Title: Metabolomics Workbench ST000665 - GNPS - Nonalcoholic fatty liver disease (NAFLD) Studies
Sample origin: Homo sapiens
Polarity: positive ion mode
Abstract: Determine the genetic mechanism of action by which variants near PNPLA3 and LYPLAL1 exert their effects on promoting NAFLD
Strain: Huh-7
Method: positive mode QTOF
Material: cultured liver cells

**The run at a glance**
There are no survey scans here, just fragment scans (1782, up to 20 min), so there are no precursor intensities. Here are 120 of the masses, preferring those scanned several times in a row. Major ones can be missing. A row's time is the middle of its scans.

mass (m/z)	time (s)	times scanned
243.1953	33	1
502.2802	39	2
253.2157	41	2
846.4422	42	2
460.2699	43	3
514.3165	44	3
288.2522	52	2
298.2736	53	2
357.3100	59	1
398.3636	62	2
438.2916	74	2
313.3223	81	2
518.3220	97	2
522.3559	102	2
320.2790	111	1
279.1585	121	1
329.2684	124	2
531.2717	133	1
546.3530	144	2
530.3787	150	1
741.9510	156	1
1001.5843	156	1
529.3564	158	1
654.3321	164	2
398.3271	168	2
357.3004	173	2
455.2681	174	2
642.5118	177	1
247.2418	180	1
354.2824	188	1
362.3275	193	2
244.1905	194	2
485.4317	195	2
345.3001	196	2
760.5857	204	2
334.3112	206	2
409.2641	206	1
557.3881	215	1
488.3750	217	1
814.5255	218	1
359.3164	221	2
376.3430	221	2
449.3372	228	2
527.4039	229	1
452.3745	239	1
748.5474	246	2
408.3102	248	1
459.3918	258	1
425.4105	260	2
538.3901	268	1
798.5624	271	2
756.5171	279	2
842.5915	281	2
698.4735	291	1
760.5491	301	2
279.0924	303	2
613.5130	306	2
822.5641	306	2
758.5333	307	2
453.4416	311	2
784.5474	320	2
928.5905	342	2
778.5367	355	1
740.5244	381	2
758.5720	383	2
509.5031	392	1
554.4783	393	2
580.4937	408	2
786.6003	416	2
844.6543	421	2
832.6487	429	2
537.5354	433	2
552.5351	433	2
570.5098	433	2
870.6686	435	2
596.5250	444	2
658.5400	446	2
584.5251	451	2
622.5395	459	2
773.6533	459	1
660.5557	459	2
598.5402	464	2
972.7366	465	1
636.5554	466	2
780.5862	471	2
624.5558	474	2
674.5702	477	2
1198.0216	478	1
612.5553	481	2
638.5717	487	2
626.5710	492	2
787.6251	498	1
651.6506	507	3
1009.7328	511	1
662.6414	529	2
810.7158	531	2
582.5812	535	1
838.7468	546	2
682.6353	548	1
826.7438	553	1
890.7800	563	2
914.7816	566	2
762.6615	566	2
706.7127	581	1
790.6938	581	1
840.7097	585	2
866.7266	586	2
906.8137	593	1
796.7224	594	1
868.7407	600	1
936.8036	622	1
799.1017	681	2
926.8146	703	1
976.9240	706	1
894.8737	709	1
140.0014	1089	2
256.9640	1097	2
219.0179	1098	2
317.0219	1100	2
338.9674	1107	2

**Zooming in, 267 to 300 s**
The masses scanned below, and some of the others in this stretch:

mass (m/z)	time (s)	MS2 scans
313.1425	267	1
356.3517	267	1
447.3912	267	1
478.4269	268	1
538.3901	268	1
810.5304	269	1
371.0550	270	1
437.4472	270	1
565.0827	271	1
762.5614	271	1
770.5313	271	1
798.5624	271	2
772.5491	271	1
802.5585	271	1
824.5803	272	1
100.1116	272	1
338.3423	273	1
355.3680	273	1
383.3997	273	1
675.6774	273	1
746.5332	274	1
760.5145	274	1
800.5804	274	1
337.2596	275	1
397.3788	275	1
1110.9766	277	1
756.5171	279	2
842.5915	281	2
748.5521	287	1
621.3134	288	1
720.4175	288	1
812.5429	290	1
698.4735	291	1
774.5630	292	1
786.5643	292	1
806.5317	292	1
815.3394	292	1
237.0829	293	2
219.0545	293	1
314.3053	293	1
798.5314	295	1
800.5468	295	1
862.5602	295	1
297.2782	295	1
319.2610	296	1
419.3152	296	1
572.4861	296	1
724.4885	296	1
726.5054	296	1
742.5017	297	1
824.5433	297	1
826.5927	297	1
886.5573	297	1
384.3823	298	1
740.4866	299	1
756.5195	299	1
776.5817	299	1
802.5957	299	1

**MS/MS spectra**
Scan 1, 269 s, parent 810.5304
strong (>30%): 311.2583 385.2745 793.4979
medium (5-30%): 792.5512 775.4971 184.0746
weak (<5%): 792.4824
Ion C44H77NO10P+, likely [M+NH4]+ of C44H73O10P; structure open. Class: Glycerophospholipids.
Peak assignments: 775.4971 = C44H72O9P+ loss of H2O + NH3 | 311.2583 = C19H35O3+ | 184.0746 = C5H15NO4P+

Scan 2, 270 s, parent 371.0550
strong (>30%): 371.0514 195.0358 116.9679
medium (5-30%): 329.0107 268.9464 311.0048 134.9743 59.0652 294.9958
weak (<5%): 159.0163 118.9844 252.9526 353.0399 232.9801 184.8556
Reads as metal adduct ion.

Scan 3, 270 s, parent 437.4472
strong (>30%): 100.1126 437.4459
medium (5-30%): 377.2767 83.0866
Ion C28H57N2O+, likely [M+H]+ of C28H56N2O; structure open.
Peak assignments: 437.4459 = C28H57N2O+ (precursor) | 100.1126 = C6H14N+ | 83.0866 = C6H11+

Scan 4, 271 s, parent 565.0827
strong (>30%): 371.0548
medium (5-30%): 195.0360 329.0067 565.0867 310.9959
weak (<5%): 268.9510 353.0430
Ranked ion formulas (unconfirmed): C16H27N2O16P2+, score 0.08.

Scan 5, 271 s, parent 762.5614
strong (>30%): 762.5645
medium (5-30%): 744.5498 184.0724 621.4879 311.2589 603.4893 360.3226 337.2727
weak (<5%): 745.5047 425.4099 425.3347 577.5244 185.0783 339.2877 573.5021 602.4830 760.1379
Ion formula probably C41H81NO9P+. A better scan would help confirm this.
Peak assignments: 762.5645 = C41H81NO9P+ (precursor) | 621.4879 = C34H70O7P+ | 603.4893 = C38H68O3P+ | 573.5021 = C34H70O4P+ | 337.2727 = C21H37O3+ | 311.2589 = C19H35O3+

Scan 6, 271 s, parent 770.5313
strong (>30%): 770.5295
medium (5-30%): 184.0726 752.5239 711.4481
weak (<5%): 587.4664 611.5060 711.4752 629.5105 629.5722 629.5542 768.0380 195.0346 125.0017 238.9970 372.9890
Neutral losses: H2O to 752.5239, C2H8NO4P to 629.5105.

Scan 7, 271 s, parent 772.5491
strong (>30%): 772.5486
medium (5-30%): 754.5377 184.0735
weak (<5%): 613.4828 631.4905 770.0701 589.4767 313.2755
A weak lead: PC 34:3;O, C42H78NO9P, [M+H]+. Another ion of the same compound would help confirm this.
Peak assignments: 772.5486 = C42H79NO9P+ (precursor) | 754.5377 = C42H77NO8P+ loss of H2O | 631.4905 = C39H68O4P+ | 184.0735 = C5H15NO4P+

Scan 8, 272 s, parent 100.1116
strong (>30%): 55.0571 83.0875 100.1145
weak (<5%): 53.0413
Ion formula probably C6H14N+. A better scan would help confirm this.

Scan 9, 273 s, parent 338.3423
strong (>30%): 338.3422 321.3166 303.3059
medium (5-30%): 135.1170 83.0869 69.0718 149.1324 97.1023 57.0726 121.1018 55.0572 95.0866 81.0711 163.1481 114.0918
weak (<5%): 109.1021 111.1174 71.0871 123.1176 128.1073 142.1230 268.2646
[M+H]+ of FA 22:1 amide, C22H43NO; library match, given at the level the spectrum supports.
Peak assignments: 338.3422 = C22H44NO+ (precursor) | 321.3166 = C22H41O+ loss of NH3 | 303.3059 = C22H39+ loss of H2O + NH3 | 163.1481 = C12H19+ | 149.1324 = C11H17+ | 142.1230 = C8H16NO+ | 135.1170 = C10H15+ | 128.1073 = C7H14NO+ | 123.1176 = C9H15+ | 121.1018 = C9H13+ | 114.0918 = C6H12NO+ | 111.1174 = C8H15+ | 109.1021 = C8H13+ | 97.1023 = C7H13+ | 95.0866 = C7H11+ | 83.0869 = C6H11+ | 81.0711 = C6H9+

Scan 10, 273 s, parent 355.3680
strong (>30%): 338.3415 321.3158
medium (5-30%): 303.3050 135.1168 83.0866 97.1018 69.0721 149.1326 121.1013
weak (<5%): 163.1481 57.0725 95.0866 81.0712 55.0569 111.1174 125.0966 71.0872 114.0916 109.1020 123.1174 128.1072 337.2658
Appears at about the same time as scan 9, and together they fit one molecule, C22H43NO, as [M+H]+ there and [M+NH4]+ here. The ion is then C22H47N2O+.
Peak assignments: 338.3415 = C22H44NO+ loss of NH3 | 163.1481 = C12H19+ | 149.1326 = C11H17+ | 135.1168 = C10H15+ | 121.1013 = C9H13+ | 97.1018 = C7H13+ | 95.0866 = C7H11+ | 83.0866 = C6H11+ | 81.0712 = C6H9+

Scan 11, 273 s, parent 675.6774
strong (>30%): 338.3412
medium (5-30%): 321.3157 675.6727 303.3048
Elutes with scan 9, and together they fit one molecule, C22H43NO, as [M+H]+ there and [2M+H]+ here. That would make the ion C44H87N2O2+.
Peak assignments: 675.6727 = C44H87N2O2+ (precursor) | 338.3412 = C22H44NO+ | 321.3157 = C22H41O+ | 303.3048 = C22H39+

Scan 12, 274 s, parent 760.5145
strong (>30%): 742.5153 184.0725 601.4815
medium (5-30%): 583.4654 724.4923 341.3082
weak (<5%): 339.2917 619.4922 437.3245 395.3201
Ion formula probably C40H75NO10P+. A better scan would help confirm this.

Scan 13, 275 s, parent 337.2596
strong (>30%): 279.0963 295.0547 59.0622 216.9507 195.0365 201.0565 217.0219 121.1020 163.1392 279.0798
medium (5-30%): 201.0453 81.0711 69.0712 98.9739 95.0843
Small ions: 121.1020 C9H13+, 81.0711 C6H9+, 69.0712 C5H9+.

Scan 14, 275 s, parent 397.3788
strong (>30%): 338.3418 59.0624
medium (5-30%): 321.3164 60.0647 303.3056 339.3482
Ion formula probably C24H49N2O2+. Another ion of the same compound would help confirm this.
Peak assignments: 338.3418 = C22H44NO+ loss of C2H5NO | 321.3164 = C22H41O+ loss of C2H8N2O | 303.3056 = C22H39+

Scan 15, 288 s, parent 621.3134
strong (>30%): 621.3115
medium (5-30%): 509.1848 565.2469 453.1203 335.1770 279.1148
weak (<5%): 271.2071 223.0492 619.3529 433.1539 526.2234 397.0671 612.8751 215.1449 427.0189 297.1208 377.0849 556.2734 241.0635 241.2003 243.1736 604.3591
Ion C33H51O7P2+, likely [M+H]+ of C33H50O7P2; structure open.
Peak assignments: 621.3115 = C33H51O7P2+ (precursor) | 565.2469 = C29H43O7P2+ loss of C4H8 | 509.1848 = C25H35O7P2+ | 433.1539 = C19H31O7P2+ | 271.2071 = C19H27O+ | 241.0635 = C11H14O4P+ | 223.0492 = C4H17O6P2+ | 215.1449 = C15H19O+

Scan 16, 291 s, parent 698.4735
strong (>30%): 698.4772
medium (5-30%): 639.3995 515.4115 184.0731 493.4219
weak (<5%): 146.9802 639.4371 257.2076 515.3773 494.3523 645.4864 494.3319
Probably PC 28:1, C36H70NO8P, as [M+Na]+.
Peak assignments: 698.4772 = C36H70NNaO8P+ (precursor) | 645.4864 = C36H70O7P+ loss of NNaO | 639.3995 = C33H61NaO8P+ loss of C3H9N

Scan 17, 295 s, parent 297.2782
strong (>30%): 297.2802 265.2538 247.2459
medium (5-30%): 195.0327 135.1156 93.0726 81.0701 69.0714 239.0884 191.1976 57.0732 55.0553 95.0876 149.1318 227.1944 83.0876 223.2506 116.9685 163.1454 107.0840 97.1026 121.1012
Probably FA 18:1 methyl ester, C19H36O2, as [M+H]+.

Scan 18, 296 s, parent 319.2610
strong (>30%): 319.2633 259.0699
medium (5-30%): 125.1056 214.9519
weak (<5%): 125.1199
Comes out with scan 17, and together they fit one molecule, C19H36O2, as [M+H]+ there and [M+Na]+ here. So this ion is probably C19H36NaO2+.

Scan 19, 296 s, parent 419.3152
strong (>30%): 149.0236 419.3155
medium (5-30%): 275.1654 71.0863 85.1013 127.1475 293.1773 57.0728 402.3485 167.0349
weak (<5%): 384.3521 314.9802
Tentatively Diisononyl phthalate, CC(C)CCCCCCOC(=O)c1ccccc1C(=O)OCCCCCCC(C)C or a related isomer (C26H42O4, [M+H]+). Class: Benzene and substituted derivatives.
Peak assignments: 419.3155 = C26H43O4+ (precursor) | 293.1773 = C17H25O4+ | 275.1654 = C17H23O3+ | 167.0349 = C8H7O4+ | 149.0236 = C8H5O3+ | 127.1475 = C9H19+ | 85.1013 = C6H13+ | 71.0863 = C5H11+

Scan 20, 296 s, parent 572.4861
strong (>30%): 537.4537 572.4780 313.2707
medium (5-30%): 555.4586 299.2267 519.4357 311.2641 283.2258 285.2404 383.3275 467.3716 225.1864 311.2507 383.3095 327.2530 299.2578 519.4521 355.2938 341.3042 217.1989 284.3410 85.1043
Neutral losses: NH3 to 555.4586.

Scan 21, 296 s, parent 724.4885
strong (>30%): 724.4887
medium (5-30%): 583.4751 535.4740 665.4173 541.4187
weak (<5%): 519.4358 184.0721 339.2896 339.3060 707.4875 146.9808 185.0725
Ion formula probably C40H71NO8P+. A better scan would help confirm this.
Peak assignments: 724.4887 = C40H71NO8P+ (precursor) | 665.4173 = C37H62O8P+ loss of C3H9N | 583.4751 = C38H63O4+ | 535.4740 = C34H63O4+ | 339.3060 = C25H39+ | 339.2896 = C21H39O3+

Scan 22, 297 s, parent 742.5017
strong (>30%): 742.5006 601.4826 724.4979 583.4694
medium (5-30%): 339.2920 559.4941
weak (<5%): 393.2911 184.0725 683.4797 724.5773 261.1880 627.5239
Ion formula probably C40H73NO9P+.
Peak assignments: 742.5006 = C40H73NO9P+ (precursor) | 724.4979 = C40H71NO8P+ loss of H2O | 601.4826 = C38H65O5+ | 559.4941 = C33H67O6+ | 339.2920 = C21H39O3+

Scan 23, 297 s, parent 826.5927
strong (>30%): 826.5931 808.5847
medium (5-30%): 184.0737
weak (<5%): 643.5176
Ion C46H85NO9P+, likely [M+H]+ of C46H84NO9P; structure open.
Peak assignments: 826.5931 = C46H85NO9P+ (precursor) | 808.5847 = C46H83NO8P+ loss of H2O | 184.0737 = C5H15NO4P+

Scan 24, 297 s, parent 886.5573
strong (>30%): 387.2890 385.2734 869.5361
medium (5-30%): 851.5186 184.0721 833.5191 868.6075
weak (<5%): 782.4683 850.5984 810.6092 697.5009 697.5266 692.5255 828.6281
Ion C50H81NO10P+, likely [M+NH4]+ of C50H77O10P; structure open. Class: Glycerophospholipids.
Peak assignments: 869.5361 = C50H78O10P+ loss of NH3 | 833.5191 = C50H74O8P+ loss of 2 H2O + NH3 | 387.2890 = C25H39O3+

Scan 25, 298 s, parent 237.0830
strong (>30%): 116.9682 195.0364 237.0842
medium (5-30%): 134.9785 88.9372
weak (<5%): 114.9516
Reads as inorganic or metal-containing ion.

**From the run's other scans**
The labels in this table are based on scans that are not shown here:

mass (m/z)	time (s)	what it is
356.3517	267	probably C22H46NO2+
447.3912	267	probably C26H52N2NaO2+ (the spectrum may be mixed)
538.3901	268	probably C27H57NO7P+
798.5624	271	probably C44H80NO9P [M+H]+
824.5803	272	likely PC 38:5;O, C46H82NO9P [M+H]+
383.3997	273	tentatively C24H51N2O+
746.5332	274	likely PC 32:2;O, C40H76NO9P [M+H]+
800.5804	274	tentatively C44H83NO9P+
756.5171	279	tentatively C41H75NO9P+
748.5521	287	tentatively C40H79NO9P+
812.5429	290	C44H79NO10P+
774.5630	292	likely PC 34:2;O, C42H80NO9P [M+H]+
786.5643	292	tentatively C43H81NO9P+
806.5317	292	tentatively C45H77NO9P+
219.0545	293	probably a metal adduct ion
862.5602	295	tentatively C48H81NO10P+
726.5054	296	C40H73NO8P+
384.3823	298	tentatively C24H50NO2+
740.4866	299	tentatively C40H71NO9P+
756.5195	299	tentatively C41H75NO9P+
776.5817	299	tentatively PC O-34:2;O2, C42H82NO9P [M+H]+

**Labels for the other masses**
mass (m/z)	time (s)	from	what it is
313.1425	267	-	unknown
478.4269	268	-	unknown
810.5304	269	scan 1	probably C44H73O10P [M+NH4]+
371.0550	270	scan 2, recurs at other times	probably a metal adduct ion (perhaps background, or a peak's tail)
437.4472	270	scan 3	probably C28H56N2O [M+H]+
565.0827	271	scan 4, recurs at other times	unknown (perhaps background, or a peak's tail)
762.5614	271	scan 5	tentatively C41H81NO9P+
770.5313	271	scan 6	unknown
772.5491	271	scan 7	tentatively PC 34:3;O, C42H78NO9P [M+H]+
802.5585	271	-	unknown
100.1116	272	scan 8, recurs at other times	tentatively C6H14N+ (perhaps background, or a peak's tail)
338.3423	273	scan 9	putatively FA 22:1 amide, C22H43NO [M+H]+, usually a lab contaminant
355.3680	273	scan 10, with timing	probably [M+NH4]+ of the molecule that gives 338.3423 (putatively FA 22:1 amide), usually a lab contaminant
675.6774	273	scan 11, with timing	probably [2M+H]+ of the molecule that gives 338.3423 (putatively FA 22:1 amide), usually a lab contaminant
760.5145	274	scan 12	tentatively C40H75NO10P+
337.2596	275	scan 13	unknown
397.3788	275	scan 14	tentatively C24H49N2O2+
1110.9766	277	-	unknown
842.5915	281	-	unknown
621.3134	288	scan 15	probably C33H50O7P2 [M+H]+
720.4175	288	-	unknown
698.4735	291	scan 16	likely PC 28:1, C36H70NO8P [M+Na]+
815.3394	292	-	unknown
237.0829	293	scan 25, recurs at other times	probably an inorganic or metal-containing ion (perhaps background, or a peak's tail)
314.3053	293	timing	probably [M+NH4]+ of the molecule that gives 297.2782 (likely FA 18:1 methyl ester)
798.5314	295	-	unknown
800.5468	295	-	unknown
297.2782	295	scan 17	likely FA 18:1 methyl ester, C19H36O2 [M+H]+
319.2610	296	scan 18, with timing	probably [M+Na]+ of the molecule that gives 297.2782 (likely FA 18:1 methyl ester)
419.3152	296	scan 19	tentatively Diisononyl phthalate or an isomer, C26H42O4 [M+H]+, usually a lab contaminant
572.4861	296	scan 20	unknown
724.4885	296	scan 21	tentatively C40H71NO8P+
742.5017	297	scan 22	tentatively C40H73NO9P+
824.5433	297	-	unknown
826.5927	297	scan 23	probably C46H84NO9P [M+H]+
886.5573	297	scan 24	probably C50H77O10P [M+NH4]+
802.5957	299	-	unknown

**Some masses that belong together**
- At 273 s, 3 masses probably come from one molecule, putatively FA 22:1 amide (C22H43NO), usually a lab contaminant: 338.3423 [M+H]+, 355.3680 [M+NH4]+ and 675.6774 [2M+H]+.
- At 295 s, 3 masses probably come from one molecule, likely FA 18:1 methyl ester (C19H36O2): 297.2782 [M+H]+, 319.2610 [M+Na]+ and 314.3053 [M+NH4]+.